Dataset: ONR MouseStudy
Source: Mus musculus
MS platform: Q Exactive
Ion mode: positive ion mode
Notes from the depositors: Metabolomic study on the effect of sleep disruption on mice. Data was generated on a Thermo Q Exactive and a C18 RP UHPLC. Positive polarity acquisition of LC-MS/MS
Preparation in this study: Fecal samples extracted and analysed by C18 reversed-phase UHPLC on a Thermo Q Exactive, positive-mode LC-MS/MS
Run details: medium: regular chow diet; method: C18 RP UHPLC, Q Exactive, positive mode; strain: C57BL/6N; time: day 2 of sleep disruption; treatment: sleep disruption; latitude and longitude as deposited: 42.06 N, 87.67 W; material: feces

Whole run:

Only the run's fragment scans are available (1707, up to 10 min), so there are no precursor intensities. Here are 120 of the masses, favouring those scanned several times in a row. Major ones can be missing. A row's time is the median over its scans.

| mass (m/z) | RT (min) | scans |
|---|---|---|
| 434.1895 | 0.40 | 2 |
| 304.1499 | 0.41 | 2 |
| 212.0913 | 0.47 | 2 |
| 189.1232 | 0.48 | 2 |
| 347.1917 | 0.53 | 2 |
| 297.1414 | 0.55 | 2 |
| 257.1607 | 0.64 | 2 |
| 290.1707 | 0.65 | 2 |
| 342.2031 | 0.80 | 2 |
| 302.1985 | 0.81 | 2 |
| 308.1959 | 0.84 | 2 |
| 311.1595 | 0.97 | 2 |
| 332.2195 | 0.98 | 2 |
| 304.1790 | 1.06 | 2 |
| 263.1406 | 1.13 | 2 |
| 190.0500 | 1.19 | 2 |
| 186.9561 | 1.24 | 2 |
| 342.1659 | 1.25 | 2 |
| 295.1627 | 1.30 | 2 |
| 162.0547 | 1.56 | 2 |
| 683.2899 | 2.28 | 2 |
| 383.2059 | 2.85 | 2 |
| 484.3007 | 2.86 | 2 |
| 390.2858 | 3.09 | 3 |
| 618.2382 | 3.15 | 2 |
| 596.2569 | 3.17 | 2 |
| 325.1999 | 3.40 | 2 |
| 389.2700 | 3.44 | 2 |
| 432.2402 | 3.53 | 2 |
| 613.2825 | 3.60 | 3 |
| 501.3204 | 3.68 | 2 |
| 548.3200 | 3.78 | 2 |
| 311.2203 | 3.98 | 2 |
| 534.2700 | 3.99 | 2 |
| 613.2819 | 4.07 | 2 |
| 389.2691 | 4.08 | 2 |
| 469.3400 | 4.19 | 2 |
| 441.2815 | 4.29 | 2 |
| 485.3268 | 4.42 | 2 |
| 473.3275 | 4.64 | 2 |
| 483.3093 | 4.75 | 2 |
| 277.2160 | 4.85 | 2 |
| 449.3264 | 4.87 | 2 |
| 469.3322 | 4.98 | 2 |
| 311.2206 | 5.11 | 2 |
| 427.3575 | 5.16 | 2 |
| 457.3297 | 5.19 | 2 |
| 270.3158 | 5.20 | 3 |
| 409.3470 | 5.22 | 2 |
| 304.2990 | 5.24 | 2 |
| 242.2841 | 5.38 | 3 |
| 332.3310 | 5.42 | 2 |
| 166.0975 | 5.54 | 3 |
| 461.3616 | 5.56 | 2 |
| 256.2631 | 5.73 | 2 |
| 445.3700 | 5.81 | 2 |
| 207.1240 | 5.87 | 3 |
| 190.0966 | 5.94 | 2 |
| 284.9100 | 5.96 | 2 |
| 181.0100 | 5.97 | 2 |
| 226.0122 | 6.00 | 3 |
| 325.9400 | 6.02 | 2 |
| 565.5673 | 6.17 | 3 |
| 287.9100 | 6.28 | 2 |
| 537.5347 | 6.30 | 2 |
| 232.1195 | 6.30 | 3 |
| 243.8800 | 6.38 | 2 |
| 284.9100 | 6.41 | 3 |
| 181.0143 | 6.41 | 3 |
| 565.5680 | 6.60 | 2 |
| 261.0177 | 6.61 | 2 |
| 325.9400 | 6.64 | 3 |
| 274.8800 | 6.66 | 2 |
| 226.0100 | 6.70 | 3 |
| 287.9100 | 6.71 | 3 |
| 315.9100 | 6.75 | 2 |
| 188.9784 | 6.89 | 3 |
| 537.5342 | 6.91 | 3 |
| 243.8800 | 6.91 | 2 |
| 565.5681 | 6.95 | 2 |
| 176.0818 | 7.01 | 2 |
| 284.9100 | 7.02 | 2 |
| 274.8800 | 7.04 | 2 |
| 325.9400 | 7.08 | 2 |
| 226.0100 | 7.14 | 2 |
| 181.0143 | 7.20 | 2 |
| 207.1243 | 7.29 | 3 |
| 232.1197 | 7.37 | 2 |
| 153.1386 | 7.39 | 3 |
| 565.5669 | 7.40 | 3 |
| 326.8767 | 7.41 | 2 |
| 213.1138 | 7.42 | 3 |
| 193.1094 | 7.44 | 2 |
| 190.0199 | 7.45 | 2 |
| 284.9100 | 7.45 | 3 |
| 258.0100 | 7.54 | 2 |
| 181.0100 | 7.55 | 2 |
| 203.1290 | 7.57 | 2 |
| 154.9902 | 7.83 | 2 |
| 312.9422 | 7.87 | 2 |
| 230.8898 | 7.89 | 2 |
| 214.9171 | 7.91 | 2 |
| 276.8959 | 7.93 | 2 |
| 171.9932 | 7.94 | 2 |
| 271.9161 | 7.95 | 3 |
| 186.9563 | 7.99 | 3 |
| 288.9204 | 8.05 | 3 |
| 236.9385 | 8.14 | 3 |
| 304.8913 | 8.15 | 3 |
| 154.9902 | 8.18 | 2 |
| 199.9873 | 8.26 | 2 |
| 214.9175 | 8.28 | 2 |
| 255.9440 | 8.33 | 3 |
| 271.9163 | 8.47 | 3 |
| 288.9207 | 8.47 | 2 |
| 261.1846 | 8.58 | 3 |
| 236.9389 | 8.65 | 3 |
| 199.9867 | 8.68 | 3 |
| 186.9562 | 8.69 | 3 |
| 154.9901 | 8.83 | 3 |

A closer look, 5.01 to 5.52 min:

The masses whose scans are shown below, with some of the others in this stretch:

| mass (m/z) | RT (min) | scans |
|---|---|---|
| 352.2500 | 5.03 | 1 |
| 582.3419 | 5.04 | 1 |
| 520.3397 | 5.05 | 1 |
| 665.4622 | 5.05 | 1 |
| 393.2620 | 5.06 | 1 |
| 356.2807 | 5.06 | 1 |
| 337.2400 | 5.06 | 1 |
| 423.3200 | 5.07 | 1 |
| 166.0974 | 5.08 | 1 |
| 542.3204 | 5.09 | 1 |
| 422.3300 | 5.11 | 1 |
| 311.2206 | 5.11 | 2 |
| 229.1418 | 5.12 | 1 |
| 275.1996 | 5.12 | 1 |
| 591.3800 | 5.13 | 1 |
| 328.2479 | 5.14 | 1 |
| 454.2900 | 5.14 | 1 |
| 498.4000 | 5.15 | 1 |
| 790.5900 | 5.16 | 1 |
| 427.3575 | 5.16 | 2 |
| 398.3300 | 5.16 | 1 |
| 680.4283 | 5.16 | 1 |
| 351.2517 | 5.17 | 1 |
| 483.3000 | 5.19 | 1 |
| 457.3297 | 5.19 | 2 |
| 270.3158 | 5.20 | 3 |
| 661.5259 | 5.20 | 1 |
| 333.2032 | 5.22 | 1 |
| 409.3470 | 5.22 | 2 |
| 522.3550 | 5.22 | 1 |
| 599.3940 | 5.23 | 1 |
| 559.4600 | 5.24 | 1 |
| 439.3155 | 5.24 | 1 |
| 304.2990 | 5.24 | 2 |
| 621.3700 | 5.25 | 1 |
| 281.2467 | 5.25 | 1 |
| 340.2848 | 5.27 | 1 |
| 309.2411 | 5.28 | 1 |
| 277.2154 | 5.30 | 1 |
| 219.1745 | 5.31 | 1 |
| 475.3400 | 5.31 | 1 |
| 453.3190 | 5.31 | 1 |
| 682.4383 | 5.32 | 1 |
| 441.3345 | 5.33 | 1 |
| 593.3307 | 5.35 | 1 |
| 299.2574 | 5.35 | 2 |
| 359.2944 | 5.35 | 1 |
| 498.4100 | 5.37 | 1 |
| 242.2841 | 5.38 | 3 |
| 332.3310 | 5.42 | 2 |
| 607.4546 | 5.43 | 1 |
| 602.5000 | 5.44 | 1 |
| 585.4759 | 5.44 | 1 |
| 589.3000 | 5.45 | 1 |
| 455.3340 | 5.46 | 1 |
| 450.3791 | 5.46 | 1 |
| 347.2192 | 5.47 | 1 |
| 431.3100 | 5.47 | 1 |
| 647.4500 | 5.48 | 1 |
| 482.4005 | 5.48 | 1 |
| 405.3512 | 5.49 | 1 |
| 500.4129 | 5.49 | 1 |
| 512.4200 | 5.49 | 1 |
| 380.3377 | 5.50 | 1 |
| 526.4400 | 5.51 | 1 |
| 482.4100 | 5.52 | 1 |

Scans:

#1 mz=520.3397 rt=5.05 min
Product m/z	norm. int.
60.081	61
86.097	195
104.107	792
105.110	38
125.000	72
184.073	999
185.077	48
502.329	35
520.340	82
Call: Lipid: LPC 18:2 (C26H50NO7P, [M+H]+).
Fragment ions: 60.081 = C3H10N+ | 86.097 = C5H12N+ | 104.107 = C5H14NO+ | 125.000 = C2H6O4P+ | 184.073 = C5H15NO4P+ | 520.340 = precursor

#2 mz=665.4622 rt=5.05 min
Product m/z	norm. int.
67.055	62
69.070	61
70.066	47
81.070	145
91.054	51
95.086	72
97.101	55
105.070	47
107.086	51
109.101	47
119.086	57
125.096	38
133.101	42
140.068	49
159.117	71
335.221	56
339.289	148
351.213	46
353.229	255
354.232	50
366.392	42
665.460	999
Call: Low-mass fragments fit 159.117 C12H15+, 133.101 C10H13+, 119.086 C9H11+, 109.101 C8H13+, 107.086 C8H11+, 105.070 C8H9+, 97.101 C7H13+, 95.086 C7H11+, 91.054 C7H7+, 81.070 C6H9+, 70.066 C4H8N+, 69.070 C5H9+, 67.055 C5H7+. Formula: undetermined. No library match.

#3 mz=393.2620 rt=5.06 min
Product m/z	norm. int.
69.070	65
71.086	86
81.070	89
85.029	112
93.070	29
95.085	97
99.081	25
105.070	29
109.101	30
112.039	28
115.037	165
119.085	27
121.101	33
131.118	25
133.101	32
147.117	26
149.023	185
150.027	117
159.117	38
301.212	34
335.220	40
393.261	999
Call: C21H38NaO5+; most likely C21H38O5 as [M+Na]+. No structure assigned. (p = 0.90).
Fragment ions: 69.070 = C5H9+ | 71.086 = C5H11+ | 81.070 = C6H9+ | 85.029 = C4H5O2+ | 93.070 = C7H9+ | 95.085 = C7H11+ | 99.081 = C6H11O+ | 105.070 = C8H9+ | 109.101 = C8H13+ | 115.037 = C3H8NaO3+ | 119.085 = C9H11+ | 121.101 = C9H13+ | 133.101 = C10H13+ | 147.117 = C11H15+ | 159.117 = C12H15+ | 301.212 = C18H30NaO2+ (loss of C3H8O3) | 393.261 = precursor

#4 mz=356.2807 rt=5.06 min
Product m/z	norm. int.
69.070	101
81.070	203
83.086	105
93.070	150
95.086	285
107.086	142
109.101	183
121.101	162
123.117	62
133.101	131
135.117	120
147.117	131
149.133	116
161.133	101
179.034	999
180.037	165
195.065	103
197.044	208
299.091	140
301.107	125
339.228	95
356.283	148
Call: Tentative composition C20H38NO4+. (p = 0.59).
Fragment ions: 69.070 = C5H9+ | 81.070 = C6H9+ | 83.086 = C6H11+ | 93.070 = C7H9+ | 95.086 = C7H11+ | 107.086 = C8H11+ | 109.101 = C8H13+ | 121.101 = C9H13+ | 123.117 = C9H15+ | 133.101 = C10H13+ | 135.117 = C10H15+ | 147.117 = C11H15+ | 149.133 = C11H17+ | 161.133 = C12H17+ | 356.283 = precursor

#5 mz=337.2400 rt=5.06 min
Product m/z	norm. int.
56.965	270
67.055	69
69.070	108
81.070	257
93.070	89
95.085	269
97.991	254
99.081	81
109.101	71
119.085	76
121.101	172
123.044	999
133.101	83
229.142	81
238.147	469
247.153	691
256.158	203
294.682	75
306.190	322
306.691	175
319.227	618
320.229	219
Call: Low-mass fragments fit 133.101 C10H13+, 121.101 C9H13+, 119.085 C9H11+, 109.101 C8H13+, 95.085 C7H11+, 93.070 C7H9+, 81.070 C6H9+, 69.070 C5H9+, 67.055 C5H7+. Formula: undetermined. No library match.

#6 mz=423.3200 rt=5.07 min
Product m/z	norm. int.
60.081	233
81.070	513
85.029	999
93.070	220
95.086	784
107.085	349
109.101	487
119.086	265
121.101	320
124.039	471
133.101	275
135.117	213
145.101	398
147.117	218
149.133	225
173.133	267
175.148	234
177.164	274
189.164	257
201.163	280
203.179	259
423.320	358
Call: Tentative composition C24H43N2O4+. This spectrum alone may not be enough to confirm it. (p = 0.52).
Fragment ions: 60.081 = C3H10N+ | 81.070 = C6H9+ | 85.029 = C4H5O2+ | 93.070 = C7H9+ | 95.086 = C7H11+ | 107.085 = C8H11+ | 109.101 = C8H13+ | 119.086 = C9H11+ | 121.101 = C9H13+ | 124.039 = C6H6NO2+ | 133.101 = C10H13+ | 135.117 = C10H15+ | 145.101 = C11H13+ | 147.117 = C11H15+ | 149.133 = C11H17+ | 173.133 = C13H17+ | 175.148 = C13H19+ | 177.164 = C13H21+ | 189.164 = C14H21+ | 201.163 = C15H21+ | 203.179 = C15H23+ | 423.320 = precursor

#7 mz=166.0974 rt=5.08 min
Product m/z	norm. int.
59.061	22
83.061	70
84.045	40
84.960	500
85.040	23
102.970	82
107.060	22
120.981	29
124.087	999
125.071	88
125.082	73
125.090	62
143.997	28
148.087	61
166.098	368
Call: C8H12N3O+; most likely C8H11N3O as [M+H]+. No structure assigned. (p = 0.87).
Fragment ions: 83.061 = C4H7N2+ (loss of C4H5NO) | 124.087 = C6H10N3+ (loss of C2H2O) | 125.071 = C6H9N2O+ (loss of C2H3N) | 148.087 = C8H10N3+ (loss of H2O) | 166.098 = precursor
Candidates for C8H11N3O [M+H]+, with the chance of each: N-(2,4-diaminophenyl)acetamide, CC(=O)Nc1ccc(N)cc1N: 0.08 | CC(=O)Nc1cnc(C)nc1C (in silico): 0.05 | N-(2,5-dimethylpyrimidin-4-yl)acetamide, CC(=O)Nc1nc(C)ncc1C (in silico): 0.03 | something else: 0.84

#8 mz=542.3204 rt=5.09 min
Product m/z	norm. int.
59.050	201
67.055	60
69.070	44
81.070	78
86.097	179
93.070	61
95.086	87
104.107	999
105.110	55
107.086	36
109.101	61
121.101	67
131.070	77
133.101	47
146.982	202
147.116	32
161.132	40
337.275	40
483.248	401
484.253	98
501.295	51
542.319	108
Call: Elutes with scan 1, and the two masses fit one molecule, C26H50NO7P, as [M+H]+ there and [M+Na]+ here. So this ion is probably C26H50NNaO7P+.
Fragment ions: 59.050 = C3H7O+ | 67.055 = C5H7+ | 69.070 = C5H9+ | 81.070 = C6H9+ | 86.097 = C5H12N+ | 93.070 = C7H9+ | 95.086 = C7H11+ | 104.107 = C5H14NO+ | 109.101 = C8H13+ | 121.101 = C9H13+ | 131.070 = C6H11O3+ | 133.101 = C10H13+ | 146.982 = C2H5NaO4P+ | 483.248 = C23H41NaO7P+ (loss of C3H9N) | 542.319 = precursor

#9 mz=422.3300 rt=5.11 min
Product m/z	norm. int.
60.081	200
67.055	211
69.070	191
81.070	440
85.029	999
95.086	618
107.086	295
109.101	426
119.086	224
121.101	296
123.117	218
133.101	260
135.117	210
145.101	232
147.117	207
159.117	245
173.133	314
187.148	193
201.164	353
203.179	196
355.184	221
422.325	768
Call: Low-mass fragments fit 173.133 C13H17+, 159.117 C12H15+, 147.117 C11H15+, 145.101 C11H13+, 135.117 C10H15+, 133.101 C10H13+, 123.117 C9H15+, 121.101 C9H13+, 119.086 C9H11+, 109.101 C8H13+, 107.086 C8H11+, 95.086 C7H11+, 85.029 C4H5O2+, 81.070 C6H9+, 69.070 C5H9+, 67.055 C5H7+, 60.081 C3H10N+. Formula candidates: C22H48NO4S+ 0.12. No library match.

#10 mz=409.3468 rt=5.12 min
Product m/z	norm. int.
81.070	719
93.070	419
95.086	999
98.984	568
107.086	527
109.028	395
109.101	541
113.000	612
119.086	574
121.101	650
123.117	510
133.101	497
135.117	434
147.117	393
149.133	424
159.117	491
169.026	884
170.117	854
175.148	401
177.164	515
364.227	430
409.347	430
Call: Composition C29H45O+; not identified further. A better scan would help confirm this. (p = 0.97).
Fragment ions: 81.070 = C6H9+ | 93.070 = C7H9+ | 95.086 = C7H11+ | 107.086 = C8H11+ | 109.101 = C8H13+ | 119.086 = C9H11+ | 121.101 = C9H13+ | 123.117 = C9H15+ | 133.101 = C10H13+ | 135.117 = C10H15+ | 147.117 = C11H15+ | 149.133 = C11H17+ | 159.117 = C12H15+ | 175.148 = C13H19+ | 177.164 = C13H21+ | 409.347 = precursor

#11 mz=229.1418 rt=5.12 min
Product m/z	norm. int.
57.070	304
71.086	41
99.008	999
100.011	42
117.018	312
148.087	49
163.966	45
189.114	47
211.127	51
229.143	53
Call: C12H21O4+; most likely C12H20O4 as [M+H]+. No structure assigned. (p = 0.86). Class: Fatty Acyls.
Fragment ions: 57.070 = C4H9+ | 71.086 = C5H11+ | 99.008 = C4H3O3+ | 117.018 = C4H5O4+ | 229.143 = precursor
Candidates for C12H20O4 [M+H]+, with the chance of each: Dibutyl maleate, CCCCOC(=O)C=CC(=O)OCCCC: 0.23 | 1-O-butyl 4-O-tert-butyl (E)-but-2-enedioate, CCCCOC(=O)C=CC(=O)OC(C)(C)C: 0.11 | something else: 0.66

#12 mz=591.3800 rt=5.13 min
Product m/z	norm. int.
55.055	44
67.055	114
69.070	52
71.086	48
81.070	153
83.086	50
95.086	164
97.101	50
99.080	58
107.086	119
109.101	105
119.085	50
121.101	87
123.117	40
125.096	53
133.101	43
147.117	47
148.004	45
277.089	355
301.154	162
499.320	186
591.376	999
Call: Low-mass fragments fit 147.117 C11H15+, 133.101 C10H13+, 123.117 C9H15+, 121.101 C9H13+, 119.085 C9H11+, 109.101 C8H13+, 107.086 C8H11+, 97.101 C7H13+, 95.086 C7H11+, 83.086 C6H11+, 81.070 C6H9+, 71.086 C5H11+, 69.070 C5H9+, 67.055 C5H7+, 55.055 C4H7+. Formula: undetermined. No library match.

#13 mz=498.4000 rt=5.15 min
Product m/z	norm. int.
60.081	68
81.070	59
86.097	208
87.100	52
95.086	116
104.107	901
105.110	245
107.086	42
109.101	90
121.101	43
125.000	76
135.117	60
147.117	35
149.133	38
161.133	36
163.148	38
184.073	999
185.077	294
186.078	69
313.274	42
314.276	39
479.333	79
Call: Low-mass fragments fit 135.117 C10H15+, 109.101 C8H13+, 104.107 C5H14NO+, 95.086 C7H11+, 86.097 C5H12N+, 81.070 C6H9+, 60.081 C3H10N+. Formula: undetermined. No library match.

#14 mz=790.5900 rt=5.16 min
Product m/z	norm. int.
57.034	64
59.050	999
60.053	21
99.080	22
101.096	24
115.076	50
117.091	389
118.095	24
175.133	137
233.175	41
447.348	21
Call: Likely CC(O)COC(C)COC(C)COC(C)COC(C)COC(C)COC(C)COC(C)COC(C)COC(C)COC(C)COC(C)COC(C)CO (C39H80O14, [M+NH4]+). (p = 0.77).
Fragment ions: 57.034 = C3H5O+ | 59.050 = C3H7O+ | 115.076 = C6H11O2+ | 117.091 = C6H13O2+ | 175.133 = C9H19O3+ | 233.175 = C12H25O4+
Candidates for C39H80O14 [M+NH4]+, with the chance of each: CC(O)COC(C)COC(C)COC(C)COC(C)COC(C)COC(C)COC(C)COC(C)COC(C)COC(C)COC(C)COC(C)CO: 0.77 | something else: 0.23

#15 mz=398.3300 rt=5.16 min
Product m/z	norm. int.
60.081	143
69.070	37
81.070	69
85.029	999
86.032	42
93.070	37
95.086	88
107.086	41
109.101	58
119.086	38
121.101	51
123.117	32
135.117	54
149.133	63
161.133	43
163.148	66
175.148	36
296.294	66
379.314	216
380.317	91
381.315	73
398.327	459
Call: Tentative composition C23H44NO4+. (p = 0.80).
Fragment ions: 60.081 = C3H10N+ | 81.070 = C6H9+ | 85.029 = C4H5O2+ | 95.086 = C7H11+ | 107.086 = C8H11+ | 109.101 = C8H13+ | 121.101 = C9H13+ | 135.117 = C10H15+ | 149.133 = C11H17+ | 161.133 = C12H17+ | 163.148 = C12H19+ | 296.294 = C19H38NO+ | 398.327 = precursor

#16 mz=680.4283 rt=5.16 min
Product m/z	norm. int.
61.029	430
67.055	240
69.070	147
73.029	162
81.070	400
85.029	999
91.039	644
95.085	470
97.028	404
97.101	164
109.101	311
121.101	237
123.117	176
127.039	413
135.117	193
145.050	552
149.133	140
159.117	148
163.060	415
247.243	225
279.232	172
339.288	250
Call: Low-mass fragments fit 159.117 C12H15+, 149.133 C11H17+, 135.117 C10H15+, 123.117 C9H15+, 121.101 C9H13+, 109.101 C8H13+, 97.101 C7H13+, 95.085 C7H11+, 91.039 C3H7O3+, 85.029 C4H5O2+, 81.070 C6H9+, 73.029 C3H5O2+, 69.070 C5H9+, 67.055 C5H7+, 61.029 C2H5O2+. Formula candidates: C37H63NO8P+ 0.33. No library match.

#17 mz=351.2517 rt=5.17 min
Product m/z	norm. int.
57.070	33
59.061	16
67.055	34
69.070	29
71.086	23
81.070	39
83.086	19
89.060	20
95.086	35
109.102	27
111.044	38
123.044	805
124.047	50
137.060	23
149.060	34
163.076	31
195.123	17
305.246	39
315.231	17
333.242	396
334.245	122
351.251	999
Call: Tentative composition C21H35O4+. A better scan would help confirm this. (p = 0.88).
Fragment ions: 57.070 = C4H9+ | 67.055 = C5H7+ | 81.070 = C6H9+ | 95.086 = C7H11+ | 111.044 = C6H7O2+ | 123.044 = C7H7O2+ | 149.060 = C9H9O2+ | 305.246 = C20H33O2+ (loss of CH2O2) | 333.242 = C21H33O3+ (loss of H2O) | 351.251 = precursor

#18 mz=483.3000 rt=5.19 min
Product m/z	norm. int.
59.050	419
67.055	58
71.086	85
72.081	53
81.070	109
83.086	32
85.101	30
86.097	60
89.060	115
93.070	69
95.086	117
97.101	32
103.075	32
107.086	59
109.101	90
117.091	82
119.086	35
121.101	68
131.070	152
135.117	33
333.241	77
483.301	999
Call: Low-mass fragments fit 135.117 C10H15+, 121.101 C9H13+, 119.086 C9H11+, 109.101 C8H13+, 107.086 C8H11+, 97.101 C7H13+, 95.086 C7H11+, 93.070 C7H9+, 89.060 C4H9O2+, 86.097 C5H12N+, 85.101 C6H13+, 83.086 C6H11+, 81.070 C6H9+, 72.081 C4H10N+, 71.086 C5H11+, 67.055 C5H7+, 59.050 C3H7O+. Formula: undetermined. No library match.

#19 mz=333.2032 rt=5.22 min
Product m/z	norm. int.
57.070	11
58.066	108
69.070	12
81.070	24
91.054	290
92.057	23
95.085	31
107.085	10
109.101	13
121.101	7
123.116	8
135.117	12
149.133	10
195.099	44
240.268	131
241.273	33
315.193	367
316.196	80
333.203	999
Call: Composition C18H30NaO4+; not identified further. This ion alone may not settle the call. (p = 0.98).
Fragment ions: 81.070 = C6H9+ | 91.054 = C7H7+ | 95.085 = C7H11+ | 195.099 = C9H16NaO3+ | 315.193 = C18H28NaO3+ (loss of H2O) | 333.203 = precursor

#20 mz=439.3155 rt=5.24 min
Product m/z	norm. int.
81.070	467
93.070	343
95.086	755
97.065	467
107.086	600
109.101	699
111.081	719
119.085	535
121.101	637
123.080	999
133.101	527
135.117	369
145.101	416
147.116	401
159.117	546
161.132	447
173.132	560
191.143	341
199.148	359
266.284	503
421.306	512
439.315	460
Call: Precursor ion composition C24H43N2O5+; no structure assigned.
Fragment ions: 81.070 = C6H9+ | 93.070 = C7H9+ | 95.086 = C7H11+ | 97.065 = C6H9O+ | 107.086 = C8H11+ | 109.101 = C8H13+ | 111.081 = C7H11O+ | 119.085 = C9H11+ | 121.101 = C9H13+ | 123.080 = C8H11O+ | 133.101 = C10H13+ | 135.117 = C10H15+ | 145.101 = C11H13+ | 147.116 = C11H15+ | 159.117 = C12H15+ | 161.132 = C12H17+ | 173.132 = C13H17+ | 191.143 = C13H19O+ | 199.148 = C15H19+ | 266.284 = C18H36N+ | 421.306 = C24H41N2O4+ (loss of H2O) | 439.315 = precursor

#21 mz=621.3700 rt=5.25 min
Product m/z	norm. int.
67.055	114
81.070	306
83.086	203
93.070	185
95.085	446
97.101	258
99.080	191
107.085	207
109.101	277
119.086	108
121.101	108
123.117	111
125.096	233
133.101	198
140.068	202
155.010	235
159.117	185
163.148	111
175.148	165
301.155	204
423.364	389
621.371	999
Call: Low-mass fragments fit 163.148 C12H19+, 159.117 C12H15+, 133.101 C10H13+, 123.117 C9H15+, 121.101 C9H13+, 119.086 C9H11+, 109.101 C8H13+, 107.085 C8H11+, 97.101 C7H13+, 95.085 C7H11+, 93.070 C7H9+, 83.086 C6H11+, 81.070 C6H9+, 67.055 C5H7+. Formula: undetermined. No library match.

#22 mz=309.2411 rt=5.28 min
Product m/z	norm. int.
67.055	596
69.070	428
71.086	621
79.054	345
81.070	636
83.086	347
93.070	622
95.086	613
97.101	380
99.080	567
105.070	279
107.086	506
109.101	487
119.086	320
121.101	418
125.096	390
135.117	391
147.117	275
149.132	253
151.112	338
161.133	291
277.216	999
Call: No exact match. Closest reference: FA 18:3;O ([M+H]+ 295.2268), shifted by +14.0157 (+CH2). (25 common, 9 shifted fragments) Ion C19H33O3+, neutral C19H32O3. Suggests one more CH2 (methylated form or homolog). The formula is firmer than the structure.
Fragment ions: 67.055 = C5H7+ | 69.070 = C5H9+ | 71.086 = C5H11+ | 79.054 = C6H7+ | 81.070 = C6H9+ | 83.086 = C6H11+ | 93.070 = C7H9+ | 95.086 = C7H11+ | 97.101 = C7H13+ | 99.080 = C6H11O+ | 105.070 = C8H9+ | 107.086 = C8H11+ | 109.101 = C8H13+ | 119.086 = C9H11+ | 121.101 = C9H13+ | 125.096 = C8H13O+ | 135.117 = C10H15+ | 147.117 = C11H15+ | 149.132 = C11H17+ | 151.112 = C10H15O+ | 161.133 = C12H17+ | 277.216 = C18H29O2+ (loss of CH4O)

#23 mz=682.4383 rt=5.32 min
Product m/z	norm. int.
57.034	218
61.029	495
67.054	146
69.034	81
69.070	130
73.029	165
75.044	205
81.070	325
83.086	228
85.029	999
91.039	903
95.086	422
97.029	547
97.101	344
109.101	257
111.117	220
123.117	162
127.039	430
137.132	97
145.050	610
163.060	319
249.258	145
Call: C33H64NO13+; most likely C33H60O13 as [M+NH4]+. No structure assigned. (p = 0.91).
Fragment ions: 57.034 = C3H5O+ | 61.029 = C2H5O2+ | 67.054 = C5H7+ | 69.034 = C4H5O+ | 69.070 = C5H9+ | 73.029 = C3H5O2+ | 75.044 = C3H7O2+ | 81.070 = C6H9+ | 83.086 = C6H11+ | 85.029 = C4H5O2+ | 91.039 = C3H7O3+ | 95.086 = C7H11+ | 97.029 = C5H5O2+ | 97.101 = C7H13+ | 109.101 = C8H13+ | 111.117 = C8H15+ | 123.117 = C9H15+ | 127.039 = C6H7O3+ | 137.132 = C10H17+ | 145.050 = C6H9O4+ | 163.060 = C6H11O5+ | 249.258 = C18H33+

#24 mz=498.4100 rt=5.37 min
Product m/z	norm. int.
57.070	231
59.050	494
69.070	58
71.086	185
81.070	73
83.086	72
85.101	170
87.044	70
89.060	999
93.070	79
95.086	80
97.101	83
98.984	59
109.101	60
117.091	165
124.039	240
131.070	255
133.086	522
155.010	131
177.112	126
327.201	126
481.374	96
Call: Low-mass fragments fit 109.101 C8H13+, 97.101 C7H13+, 95.086 C7H11+, 93.070 C7H9+, 89.060 C4H9O2+, 87.044 C4H7O2+, 85.101 C6H13+, 83.086 C6H11+, 81.070 C6H9+, 71.086 C5H11+, 69.070 C5H9+, 59.050 C3H7O+, 57.070 C4H9+. Formula: undetermined. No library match.

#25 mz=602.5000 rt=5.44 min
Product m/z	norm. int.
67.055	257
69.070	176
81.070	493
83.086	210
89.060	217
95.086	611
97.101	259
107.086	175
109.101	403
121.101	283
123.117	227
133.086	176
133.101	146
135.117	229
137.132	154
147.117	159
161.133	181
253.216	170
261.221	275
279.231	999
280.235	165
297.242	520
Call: C34H68NO7+; most likely C34H64O7 as [M+NH4]+. No structure assigned. (p = 0.92).
Fragment ions: 67.055 = C5H7+ | 69.070 = C5H9+ | 81.070 = C6H9+ | 83.086 = C6H11+ | 95.086 = C7H11+ | 97.101 = C7H13+ | 107.086 = C8H11+ | 109.101 = C8H13+ | 121.101 = C9H13+ | 123.117 = C9H15+ | 133.101 = C10H13+ | 135.117 = C10H15+ | 137.132 = C10H17+ | 147.117 = C11H15+ | 161.133 = C12H17+ | 253.216 = C16H29O2+ | 261.221 = C18H29O+ | 279.231 = C18H31O2+ | 297.242 = C18H33O3+

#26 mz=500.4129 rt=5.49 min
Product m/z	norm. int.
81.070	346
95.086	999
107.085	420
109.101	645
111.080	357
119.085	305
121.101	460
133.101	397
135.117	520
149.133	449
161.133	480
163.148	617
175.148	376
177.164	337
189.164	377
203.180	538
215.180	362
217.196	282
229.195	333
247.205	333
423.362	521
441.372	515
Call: Tentative composition C32H54NO3+. (p = 0.76).
Fragment ions: 81.070 = C6H9+ | 95.086 = C7H11+ | 107.085 = C8H11+ | 109.101 = C8H13+ | 111.080 = C7H11O+ | 119.085 = C9H11+ | 121.101 = C9H13+ | 133.101 = C10H13+ | 135.117 = C10H15+ | 149.133 = C11H17+ | 161.133 = C12H17+ | 163.148 = C12H19+ | 175.148 = C13H19+ | 177.164 = C13H21+ | 189.164 = C14H21+ | 203.180 = C15H23+ | 215.180 = C16H23+ | 217.196 = C16H25+ | 229.195 = C17H25+ | 247.205 = C17H27O+ | 423.362 = C30H47O+ (loss of C2H7NO2) | 441.372 = C30H49O2+ (loss of C2H5NO)

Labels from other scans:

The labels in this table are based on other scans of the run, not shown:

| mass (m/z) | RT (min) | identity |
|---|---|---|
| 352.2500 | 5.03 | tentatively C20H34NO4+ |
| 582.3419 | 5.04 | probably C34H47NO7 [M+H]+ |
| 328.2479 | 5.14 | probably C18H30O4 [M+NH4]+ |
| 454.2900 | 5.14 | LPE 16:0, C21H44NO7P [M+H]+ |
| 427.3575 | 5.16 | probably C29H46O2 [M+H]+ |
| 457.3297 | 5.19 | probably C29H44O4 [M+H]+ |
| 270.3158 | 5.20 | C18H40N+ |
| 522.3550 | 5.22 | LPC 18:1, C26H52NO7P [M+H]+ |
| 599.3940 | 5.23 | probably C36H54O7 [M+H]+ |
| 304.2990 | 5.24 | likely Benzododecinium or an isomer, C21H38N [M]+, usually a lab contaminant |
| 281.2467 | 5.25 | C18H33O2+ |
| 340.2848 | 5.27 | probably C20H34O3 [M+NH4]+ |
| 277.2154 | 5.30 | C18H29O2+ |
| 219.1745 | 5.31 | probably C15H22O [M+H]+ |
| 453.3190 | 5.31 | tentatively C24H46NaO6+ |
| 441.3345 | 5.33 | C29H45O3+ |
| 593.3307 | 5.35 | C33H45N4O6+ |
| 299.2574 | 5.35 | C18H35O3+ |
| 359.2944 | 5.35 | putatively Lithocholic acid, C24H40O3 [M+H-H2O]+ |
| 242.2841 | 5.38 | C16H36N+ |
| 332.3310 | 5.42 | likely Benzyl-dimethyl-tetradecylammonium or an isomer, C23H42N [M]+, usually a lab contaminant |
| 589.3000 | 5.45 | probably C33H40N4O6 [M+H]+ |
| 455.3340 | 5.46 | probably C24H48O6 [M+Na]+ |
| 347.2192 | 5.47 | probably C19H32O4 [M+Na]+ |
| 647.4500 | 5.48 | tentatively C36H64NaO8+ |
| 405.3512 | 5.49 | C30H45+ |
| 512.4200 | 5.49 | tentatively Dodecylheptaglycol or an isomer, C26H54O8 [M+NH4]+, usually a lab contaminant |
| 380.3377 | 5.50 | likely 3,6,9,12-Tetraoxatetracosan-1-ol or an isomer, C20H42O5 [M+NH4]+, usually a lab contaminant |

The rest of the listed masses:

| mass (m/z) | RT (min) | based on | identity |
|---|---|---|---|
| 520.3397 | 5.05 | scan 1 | LPC 18:2, C26H50NO7P [M+H]+ |
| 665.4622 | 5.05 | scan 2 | no label |
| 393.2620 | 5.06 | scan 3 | probably C21H38O5 [M+Na]+ |
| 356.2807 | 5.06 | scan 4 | tentatively C20H38NO4+ |
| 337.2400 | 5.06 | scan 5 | no label |
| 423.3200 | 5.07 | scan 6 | tentatively C24H43N2O4+ |
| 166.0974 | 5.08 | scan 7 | probably C8H11N3O [M+H]+ |
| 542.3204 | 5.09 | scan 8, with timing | probably [M+Na]+ of the molecule that gives 520.3397 (LPC 18:2) |
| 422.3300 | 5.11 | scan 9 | no label |
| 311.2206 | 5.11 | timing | probably [M+H]+ of the molecule that gives 328.2479 (C18H30O4) |
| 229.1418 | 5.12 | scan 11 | probably C12H20O4 [M+H]+ |
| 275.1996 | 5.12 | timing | probably [M+H-2H2O]+ of the molecule that gives 328.2479 (C18H30O4) |
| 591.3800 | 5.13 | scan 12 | no label |
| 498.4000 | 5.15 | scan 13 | no label |
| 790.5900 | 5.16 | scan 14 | likely CC(O)COC(C)COC(C)COC(C)COC(C)COC(C)COC(C)COC(C)COC(C)COC(C)COC(C)COC(C)COC(C)CO, C39H80O14 [M+NH4]+, usually a lab contaminant |
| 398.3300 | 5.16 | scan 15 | tentatively C23H44NO4+ |
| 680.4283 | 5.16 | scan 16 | no label |
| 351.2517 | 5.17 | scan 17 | tentatively C21H35O4+ |
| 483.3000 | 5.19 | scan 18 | no label |
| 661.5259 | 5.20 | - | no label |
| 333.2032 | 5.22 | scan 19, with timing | probably [M+Na]+ of the molecule that gives 328.2479 (C18H30O4) |
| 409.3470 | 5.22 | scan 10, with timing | probably [M+H-H2O]+ of the molecule that gives 427.3575 (C29H46O2) |
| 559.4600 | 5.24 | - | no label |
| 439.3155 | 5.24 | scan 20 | C24H43N2O5+ |
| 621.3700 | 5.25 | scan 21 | no label |
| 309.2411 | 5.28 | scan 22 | probably C19H32O3 [M+H]+ |
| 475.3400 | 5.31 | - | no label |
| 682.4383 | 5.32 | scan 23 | probably C33H60O13 [M+NH4]+ |
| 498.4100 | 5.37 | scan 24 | no label |
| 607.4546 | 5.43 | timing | probably [M+Na]+ of the molecule that gives 602.5000 (C34H64O7) |
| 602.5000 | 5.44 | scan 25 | probably C34H64O7 [M+NH4]+ |
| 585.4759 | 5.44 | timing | probably [M+H]+ of the molecule that gives 602.5000 (C34H64O7) |
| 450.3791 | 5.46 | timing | probably [M+NH4]+ of the molecule that gives 455.3340 (C24H48O6) |
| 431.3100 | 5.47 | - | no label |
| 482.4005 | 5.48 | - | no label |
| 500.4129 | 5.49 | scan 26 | tentatively C32H54NO3+ |
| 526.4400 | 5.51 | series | likely an ethoxylated polymer, one of a series 44.026 Da apart in neutral mass |
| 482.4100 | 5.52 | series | likely an ethoxylated polymer, one of a series 44.026 Da apart in neutral mass |

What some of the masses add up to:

- At 5.05 min, 2 masses probably come from one molecule, LPC 18:2 (C26H50NO7P): 520.3397 [M+H]+ and 542.3204 [M+Na]+.
- At 5.14 min, 4 masses probably come from one molecule, C18H30O4: 328.2479 [M+NH4]+, 311.2206 [M+H]+, 333.2032 [M+Na]+ and 275.1996 [M+H-2H2O]+.
- At 5.16 min, 2 masses probably come from one molecule, C29H46O2: 427.3575 [M+H]+ and 409.3470 [M+H-H2O]+.
- At 5.44 min, 3 masses probably come from one molecule, C34H64O7: 602.5000 [M+NH4]+, 585.4759 [M+H]+ and 607.4546 [M+Na]+.
- At 5.46 min, 2 masses probably come from one molecule, C24H48O6: 455.3340 [M+Na]+ and 450.3791 [M+NH4]+.